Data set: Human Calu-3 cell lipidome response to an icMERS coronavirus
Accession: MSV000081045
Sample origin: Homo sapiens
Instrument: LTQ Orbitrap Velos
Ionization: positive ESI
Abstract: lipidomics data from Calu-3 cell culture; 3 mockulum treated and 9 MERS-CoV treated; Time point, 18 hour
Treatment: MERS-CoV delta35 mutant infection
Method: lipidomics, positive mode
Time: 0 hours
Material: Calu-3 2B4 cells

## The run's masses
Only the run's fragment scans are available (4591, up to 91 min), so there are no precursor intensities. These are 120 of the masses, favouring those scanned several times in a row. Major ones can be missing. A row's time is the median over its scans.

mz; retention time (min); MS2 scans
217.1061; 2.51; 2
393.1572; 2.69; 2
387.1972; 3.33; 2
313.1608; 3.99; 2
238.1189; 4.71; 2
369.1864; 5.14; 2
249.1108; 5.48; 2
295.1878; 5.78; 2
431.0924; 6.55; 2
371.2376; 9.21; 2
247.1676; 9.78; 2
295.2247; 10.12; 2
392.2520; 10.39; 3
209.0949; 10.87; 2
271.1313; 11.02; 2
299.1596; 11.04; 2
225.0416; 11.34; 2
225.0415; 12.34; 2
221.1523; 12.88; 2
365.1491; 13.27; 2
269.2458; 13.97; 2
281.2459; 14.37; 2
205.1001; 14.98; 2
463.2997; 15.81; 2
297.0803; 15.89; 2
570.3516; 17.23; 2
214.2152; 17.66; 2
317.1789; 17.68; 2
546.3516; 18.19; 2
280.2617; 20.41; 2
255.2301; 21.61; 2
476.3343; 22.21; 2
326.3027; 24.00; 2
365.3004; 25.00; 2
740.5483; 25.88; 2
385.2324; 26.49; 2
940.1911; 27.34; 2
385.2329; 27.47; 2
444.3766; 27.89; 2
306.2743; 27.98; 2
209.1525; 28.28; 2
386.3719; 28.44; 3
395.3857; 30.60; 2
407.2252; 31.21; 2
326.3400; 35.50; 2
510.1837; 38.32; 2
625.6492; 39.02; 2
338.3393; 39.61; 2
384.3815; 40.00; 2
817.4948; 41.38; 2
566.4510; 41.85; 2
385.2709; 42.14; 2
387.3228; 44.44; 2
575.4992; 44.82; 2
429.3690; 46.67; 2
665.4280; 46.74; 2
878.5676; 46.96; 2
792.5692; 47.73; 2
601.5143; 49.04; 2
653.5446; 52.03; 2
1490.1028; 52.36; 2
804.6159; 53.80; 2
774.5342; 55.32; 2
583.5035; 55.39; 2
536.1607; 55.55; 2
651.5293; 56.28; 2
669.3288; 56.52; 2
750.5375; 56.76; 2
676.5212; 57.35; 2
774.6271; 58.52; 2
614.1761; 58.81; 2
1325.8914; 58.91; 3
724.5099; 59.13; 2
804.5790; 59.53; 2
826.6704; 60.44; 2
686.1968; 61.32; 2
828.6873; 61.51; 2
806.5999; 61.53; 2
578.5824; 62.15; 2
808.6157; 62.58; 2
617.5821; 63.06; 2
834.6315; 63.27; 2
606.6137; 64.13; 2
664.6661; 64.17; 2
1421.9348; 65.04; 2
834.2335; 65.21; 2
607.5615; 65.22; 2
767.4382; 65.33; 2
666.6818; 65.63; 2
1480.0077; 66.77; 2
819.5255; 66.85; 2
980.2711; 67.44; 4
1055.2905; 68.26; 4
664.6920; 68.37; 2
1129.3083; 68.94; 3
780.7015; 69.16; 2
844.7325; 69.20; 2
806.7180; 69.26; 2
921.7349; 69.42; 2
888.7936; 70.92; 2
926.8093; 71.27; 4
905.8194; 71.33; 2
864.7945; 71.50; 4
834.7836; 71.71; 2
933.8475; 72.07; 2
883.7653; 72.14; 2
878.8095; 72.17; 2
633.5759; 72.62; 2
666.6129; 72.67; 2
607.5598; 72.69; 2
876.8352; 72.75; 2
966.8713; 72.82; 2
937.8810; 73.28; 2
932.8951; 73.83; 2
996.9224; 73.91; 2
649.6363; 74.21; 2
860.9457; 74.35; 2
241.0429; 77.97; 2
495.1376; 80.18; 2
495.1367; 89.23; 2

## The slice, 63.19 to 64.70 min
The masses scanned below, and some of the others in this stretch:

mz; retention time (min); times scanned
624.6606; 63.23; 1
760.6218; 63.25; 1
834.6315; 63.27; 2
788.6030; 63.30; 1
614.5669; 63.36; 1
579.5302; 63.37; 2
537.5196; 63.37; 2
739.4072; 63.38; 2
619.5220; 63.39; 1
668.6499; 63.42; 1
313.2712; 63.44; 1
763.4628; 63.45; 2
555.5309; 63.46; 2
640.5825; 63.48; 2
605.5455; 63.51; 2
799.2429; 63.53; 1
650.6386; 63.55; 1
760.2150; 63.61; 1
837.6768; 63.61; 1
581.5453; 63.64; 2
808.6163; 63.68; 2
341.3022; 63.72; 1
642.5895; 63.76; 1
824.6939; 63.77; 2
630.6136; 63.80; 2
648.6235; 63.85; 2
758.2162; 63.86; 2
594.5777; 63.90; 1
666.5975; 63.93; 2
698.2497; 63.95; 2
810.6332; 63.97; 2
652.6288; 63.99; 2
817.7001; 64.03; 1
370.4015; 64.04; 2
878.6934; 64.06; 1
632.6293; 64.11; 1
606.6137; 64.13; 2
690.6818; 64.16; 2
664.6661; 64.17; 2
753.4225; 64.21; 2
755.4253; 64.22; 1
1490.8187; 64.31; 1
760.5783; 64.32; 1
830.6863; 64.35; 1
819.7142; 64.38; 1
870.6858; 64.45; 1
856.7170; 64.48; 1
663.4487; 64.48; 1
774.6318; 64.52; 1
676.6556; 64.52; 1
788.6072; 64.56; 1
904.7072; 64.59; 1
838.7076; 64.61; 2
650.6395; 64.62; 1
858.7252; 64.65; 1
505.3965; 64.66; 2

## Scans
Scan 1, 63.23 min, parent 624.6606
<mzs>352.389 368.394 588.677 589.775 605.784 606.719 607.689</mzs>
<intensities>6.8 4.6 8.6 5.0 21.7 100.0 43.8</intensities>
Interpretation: Ion formula probably C41H86NO2+. A better scan would help confirm this.

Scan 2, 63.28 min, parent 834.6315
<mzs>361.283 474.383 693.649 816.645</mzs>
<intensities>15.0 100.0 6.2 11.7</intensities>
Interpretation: The ion is C49H89NO7P+. (p = 0.91) Class: Glycerophospholipids. A better scan would help confirm this.

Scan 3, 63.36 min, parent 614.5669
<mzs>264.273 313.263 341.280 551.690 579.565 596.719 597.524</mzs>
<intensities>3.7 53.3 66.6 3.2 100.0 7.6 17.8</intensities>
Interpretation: Ion formula probably C37H76NO5+. Much of the strong signal is not assigned to this ion.

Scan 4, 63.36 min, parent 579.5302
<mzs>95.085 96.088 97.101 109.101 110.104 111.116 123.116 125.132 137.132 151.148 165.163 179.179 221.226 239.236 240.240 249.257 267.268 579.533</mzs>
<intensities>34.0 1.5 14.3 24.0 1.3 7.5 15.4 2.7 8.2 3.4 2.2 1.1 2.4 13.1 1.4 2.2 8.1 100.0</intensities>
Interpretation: Assigned ions: 109.101 C8H13+, 95.085 C7H11+. Ion formula probably C37H71O4+.

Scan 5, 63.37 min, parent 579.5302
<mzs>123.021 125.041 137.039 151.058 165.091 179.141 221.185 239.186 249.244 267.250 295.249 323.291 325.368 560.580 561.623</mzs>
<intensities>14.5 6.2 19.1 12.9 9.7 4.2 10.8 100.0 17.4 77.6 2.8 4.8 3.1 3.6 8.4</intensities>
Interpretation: The ion is C37H71O4+. A better scan would help confirm this.

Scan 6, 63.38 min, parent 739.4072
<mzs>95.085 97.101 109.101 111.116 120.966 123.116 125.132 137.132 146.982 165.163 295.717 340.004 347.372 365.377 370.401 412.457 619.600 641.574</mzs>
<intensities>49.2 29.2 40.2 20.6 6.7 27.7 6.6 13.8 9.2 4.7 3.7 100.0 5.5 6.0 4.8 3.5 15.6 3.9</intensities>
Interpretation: Low-mass fragments fit 123.116 C9H15+, 111.116 C8H15+, 109.101 C8H13+, 97.101 C7H13+, 95.085 C7H11+.

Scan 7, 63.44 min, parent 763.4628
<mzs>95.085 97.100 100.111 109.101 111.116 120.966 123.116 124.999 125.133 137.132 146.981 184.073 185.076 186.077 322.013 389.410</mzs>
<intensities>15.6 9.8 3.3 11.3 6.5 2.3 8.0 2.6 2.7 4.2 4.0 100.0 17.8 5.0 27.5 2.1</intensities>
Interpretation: Low-mass fragments fit 123.116 C9H15+, 111.116 C8H15+, 109.101 C8H13+, 97.100 C7H13+, 95.085 C7H11+.

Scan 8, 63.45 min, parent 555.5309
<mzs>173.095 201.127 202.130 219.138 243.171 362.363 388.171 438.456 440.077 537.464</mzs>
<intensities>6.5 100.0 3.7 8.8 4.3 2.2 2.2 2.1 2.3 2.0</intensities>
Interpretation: Ion formula probably C35H71O4+. A better scan would help confirm this.

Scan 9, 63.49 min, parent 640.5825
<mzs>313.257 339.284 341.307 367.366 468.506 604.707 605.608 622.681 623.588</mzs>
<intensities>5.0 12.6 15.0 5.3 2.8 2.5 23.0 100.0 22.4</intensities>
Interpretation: Ion formula probably C39H78NO5+. A better scan would help confirm this. Much of the strong signal is not assigned to this ion.

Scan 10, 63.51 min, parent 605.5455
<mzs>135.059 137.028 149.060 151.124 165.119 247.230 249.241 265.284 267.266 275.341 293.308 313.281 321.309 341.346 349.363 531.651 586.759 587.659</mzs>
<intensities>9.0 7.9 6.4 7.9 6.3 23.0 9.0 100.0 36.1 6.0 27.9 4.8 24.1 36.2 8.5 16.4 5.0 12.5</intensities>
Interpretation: Ion formula probably C39H73O4+. A better scan would help confirm this.

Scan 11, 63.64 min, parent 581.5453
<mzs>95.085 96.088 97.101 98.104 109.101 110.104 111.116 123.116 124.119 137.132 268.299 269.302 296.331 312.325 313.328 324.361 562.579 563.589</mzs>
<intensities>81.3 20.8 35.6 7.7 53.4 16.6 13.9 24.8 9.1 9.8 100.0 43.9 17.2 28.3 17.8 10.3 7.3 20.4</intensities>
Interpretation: Assigned ions: 109.101 C8H13+, 97.101 C7H13+, 95.085 C7H11+. Ion formula probably C37H73O4+.

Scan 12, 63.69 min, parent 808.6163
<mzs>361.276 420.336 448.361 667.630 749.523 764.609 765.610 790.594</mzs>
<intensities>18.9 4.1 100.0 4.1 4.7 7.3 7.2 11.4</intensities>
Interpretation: The ion is C47H87NO7P+. A better scan would help confirm this.

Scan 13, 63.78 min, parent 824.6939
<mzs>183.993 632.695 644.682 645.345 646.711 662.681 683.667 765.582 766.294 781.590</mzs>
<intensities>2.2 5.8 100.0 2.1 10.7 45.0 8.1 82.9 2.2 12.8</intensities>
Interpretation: Probably HexCer 43:2;O2, C49H93NO8, as [M+H]+. A better scan would help confirm this. (p = 0.80)

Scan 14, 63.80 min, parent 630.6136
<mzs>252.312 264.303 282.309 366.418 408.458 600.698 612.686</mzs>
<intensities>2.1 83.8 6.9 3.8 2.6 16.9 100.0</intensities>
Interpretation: The ion is C42H80NO2+. A better scan would help confirm this. Much of the strong signal is not assigned to this ion.

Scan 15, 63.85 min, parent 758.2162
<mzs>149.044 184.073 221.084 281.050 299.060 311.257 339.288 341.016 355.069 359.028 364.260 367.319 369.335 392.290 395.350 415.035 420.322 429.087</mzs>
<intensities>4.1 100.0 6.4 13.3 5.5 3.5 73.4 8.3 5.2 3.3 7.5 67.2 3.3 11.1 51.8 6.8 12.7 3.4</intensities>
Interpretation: Likely siloxane background ion. A better scan would help confirm this. (p = 0.93)

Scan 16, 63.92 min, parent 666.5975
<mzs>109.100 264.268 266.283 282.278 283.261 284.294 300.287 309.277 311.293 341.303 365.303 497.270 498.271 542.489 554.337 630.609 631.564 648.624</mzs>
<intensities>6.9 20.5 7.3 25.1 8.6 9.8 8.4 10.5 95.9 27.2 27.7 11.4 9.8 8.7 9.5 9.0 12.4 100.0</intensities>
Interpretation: Losses from the precursor: H2O + NH3 to 631.564. Assigned ions: 365.303 C23H41O3+, 311.293 C20H39O2+. The ion is C41H80NO5+. (p = 1.00) Class: Glycerolipids.

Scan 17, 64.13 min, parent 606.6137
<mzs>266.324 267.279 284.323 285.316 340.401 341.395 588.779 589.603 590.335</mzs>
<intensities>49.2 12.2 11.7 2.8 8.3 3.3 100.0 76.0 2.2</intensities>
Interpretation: The ion is C40H80NO2+. A better scan would help confirm this. Much of the strong signal is not assigned to this ion.

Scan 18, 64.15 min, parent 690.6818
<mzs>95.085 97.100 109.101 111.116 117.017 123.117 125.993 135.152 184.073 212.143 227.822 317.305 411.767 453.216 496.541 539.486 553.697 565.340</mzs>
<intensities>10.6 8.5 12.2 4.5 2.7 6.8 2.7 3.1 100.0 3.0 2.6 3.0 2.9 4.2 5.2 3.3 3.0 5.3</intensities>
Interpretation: Low-mass fragments fit 123.117 C9H15+, 109.101 C8H13+, 97.100 C7H13+, 95.085 C7H11+.

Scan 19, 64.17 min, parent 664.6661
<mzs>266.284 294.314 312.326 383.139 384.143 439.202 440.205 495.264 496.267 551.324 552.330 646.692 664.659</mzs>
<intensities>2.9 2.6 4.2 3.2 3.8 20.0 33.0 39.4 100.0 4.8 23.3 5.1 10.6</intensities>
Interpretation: Likely inorganic or metal-containing ion. A better scan would help confirm this. (p = 0.78)

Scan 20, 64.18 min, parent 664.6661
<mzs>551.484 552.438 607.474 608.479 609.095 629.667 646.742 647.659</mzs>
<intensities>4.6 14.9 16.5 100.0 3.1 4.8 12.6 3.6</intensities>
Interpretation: Likely inorganic or metal-containing ion. A better scan would help confirm this. (p = 0.78)

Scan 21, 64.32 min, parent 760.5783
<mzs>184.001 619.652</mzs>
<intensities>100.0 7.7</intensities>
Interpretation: Probably PC 34:1, C42H82NO8P, as [M+H]+. (p = 0.72)

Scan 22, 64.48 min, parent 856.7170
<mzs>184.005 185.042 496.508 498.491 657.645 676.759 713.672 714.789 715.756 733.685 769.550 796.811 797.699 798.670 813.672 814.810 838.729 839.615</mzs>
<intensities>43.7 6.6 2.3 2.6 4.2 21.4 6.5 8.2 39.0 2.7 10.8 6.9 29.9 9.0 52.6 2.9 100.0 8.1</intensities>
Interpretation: Ion formula probably C50H98NO9+. A better scan would help confirm this.

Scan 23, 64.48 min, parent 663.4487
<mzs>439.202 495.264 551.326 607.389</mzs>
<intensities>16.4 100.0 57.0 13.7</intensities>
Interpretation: Losses from the precursor: C4H8 to 607.389. Fragments: 607.389 C38H56O4P+, 551.326 C34H48O4P+, 495.264 C30H40O4P+, 439.202 C26H32O4P+. Likely Tris(2,4-di-tert-butylphenyl)phosphate, CC(C)(C)c1ccc(OP(=O)(Oc2ccc(C(C)(C)C)cc2C(C)(C)C)Oc2ccc(C(C)(C)C)cc2C(C)(C)C)c(C(C)(C)C)c1 or a close isomer (C42H63O4P, [M+H]+). (p = 0.75). Class: Organic phosphoric acids and derivatives.
Ranked candidates for C42H63O4P [M+H]+: 0.40 Tris(2,4-di-tert-butylphenyl)phosphate, CC(C)(C)c1ccc(OP(=O)(Oc2ccc(C(C)(C)C)cc2C(C)(C)C)Oc2ccc(C(C)(C)C)cc2C(C)(C)C)c(C(C)(C)C)c1 | 0.04 tris(3,5-ditert-butylphenyl) phosphate, CC(C)(C)c1cc(OP(=O)(Oc2cc(C(C)(C)C)cc(C(C)(C)C)c2)Oc2cc(C(C)(C)C)cc(C(C)(C)C)c2)cc(C(C)(C)C)c1 | 0.56 none of these

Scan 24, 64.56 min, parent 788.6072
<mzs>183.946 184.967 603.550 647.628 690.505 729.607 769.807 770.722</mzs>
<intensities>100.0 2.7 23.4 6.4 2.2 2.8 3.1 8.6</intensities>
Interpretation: Ion formula probably C44H87NO8P+. A better scan would help confirm this. Much of the strong signal is not assigned to this ion.

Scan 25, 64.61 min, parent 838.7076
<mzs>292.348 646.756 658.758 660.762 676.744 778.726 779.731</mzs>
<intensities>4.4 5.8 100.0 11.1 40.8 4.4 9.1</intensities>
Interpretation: The ion is C50H96NO8+. A better scan would help confirm this. Much of the strong signal is not assigned to this ion.

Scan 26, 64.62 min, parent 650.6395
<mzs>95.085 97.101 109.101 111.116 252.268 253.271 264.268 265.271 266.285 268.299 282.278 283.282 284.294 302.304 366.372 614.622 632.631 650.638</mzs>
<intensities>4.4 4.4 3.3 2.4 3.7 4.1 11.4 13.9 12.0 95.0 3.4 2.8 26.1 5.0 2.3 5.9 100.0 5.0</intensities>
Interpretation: Losses from the precursor: H2O to 632.631. Peaks explained: 632.631 C42H82NO2+, 284.294 C18H38NO+, 268.299 C18H38N+. A weak lead: Cer 42:1;O2, C42H83NO3, [M+H]+. (p = 0.63)

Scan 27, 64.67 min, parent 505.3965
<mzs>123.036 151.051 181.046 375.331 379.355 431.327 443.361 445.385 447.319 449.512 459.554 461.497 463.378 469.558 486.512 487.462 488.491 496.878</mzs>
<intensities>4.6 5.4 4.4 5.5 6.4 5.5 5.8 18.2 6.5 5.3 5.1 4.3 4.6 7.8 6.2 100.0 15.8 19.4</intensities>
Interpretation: Ion formula probably C30H53N2O4+. A better scan would help confirm this.

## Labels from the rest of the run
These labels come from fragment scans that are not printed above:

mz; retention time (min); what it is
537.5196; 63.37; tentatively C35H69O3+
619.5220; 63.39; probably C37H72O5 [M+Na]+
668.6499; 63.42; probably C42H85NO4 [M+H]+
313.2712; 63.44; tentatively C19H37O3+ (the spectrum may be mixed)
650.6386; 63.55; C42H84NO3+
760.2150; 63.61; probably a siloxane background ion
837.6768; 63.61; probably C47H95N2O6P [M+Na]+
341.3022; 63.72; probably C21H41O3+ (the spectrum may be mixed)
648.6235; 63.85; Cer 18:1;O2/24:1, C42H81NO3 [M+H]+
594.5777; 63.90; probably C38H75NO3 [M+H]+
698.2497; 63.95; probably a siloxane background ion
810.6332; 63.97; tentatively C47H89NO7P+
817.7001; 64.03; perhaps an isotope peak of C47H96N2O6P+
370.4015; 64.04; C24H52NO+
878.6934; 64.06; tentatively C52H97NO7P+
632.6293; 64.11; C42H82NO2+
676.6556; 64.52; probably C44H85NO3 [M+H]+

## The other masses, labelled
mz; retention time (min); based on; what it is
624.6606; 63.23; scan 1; tentatively C41H86NO2+
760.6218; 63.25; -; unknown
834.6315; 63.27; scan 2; probably C49H89NO7P+
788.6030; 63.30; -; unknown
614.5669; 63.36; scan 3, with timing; probably [M+NH4]+ of the molecule that gives 619.5220 (C37H72O5)
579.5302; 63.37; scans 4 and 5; tentatively C37H71O4+
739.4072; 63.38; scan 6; unknown
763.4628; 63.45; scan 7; unknown
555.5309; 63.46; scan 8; tentatively C35H71O4+
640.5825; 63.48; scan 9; tentatively C39H78NO5+ (the spectrum may be mixed)
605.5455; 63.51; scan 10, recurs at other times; tentatively C39H73O4+ (perhaps background, or a peak's tail)
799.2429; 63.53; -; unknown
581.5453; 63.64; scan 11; tentatively C37H73O4+
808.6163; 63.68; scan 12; probably C47H87NO7P+
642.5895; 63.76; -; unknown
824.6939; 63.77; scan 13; likely HexCer 43:2;O2, C49H93NO8 [M+H]+
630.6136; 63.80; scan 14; probably C42H80NO2+ (the spectrum may be mixed)
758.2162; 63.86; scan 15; probably a siloxane background ion
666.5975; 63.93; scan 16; C41H80NO5+
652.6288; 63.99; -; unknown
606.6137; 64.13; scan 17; probably C40H80NO2+ (the spectrum may be mixed)
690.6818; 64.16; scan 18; unknown
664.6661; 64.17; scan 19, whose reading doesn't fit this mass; unknown
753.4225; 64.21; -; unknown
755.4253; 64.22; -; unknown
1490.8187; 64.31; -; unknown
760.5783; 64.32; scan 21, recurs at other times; likely PC 34:1, C42H82NO8P [M+H]+ (perhaps background, or a peak's tail)
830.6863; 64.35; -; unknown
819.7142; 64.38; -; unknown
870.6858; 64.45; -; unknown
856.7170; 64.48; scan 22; tentatively C50H98NO9+
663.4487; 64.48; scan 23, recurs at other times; likely Tris(2,4-di-tert-butylphenyl)phosphate or an isomer, C42H63O4P [M+H]+, usually a lab contaminant (perhaps background, or a peak's tail)
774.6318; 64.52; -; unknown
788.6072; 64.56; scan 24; tentatively C44H87NO8P+ (the spectrum may be mixed)
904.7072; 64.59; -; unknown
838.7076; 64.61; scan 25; probably C50H96NO8+ (the spectrum may be mixed)
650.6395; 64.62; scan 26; tentatively Cer 42:1;O2, C42H83NO3 [M+H]+
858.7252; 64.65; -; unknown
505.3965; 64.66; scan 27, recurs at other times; tentatively C30H53N2O4+ (perhaps background, or a peak's tail)

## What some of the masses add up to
- At 63.39 min, 2 masses probably come from one molecule, C37H72O5: 619.5220 [M+Na]+ and 614.5669 [M+NH4]+.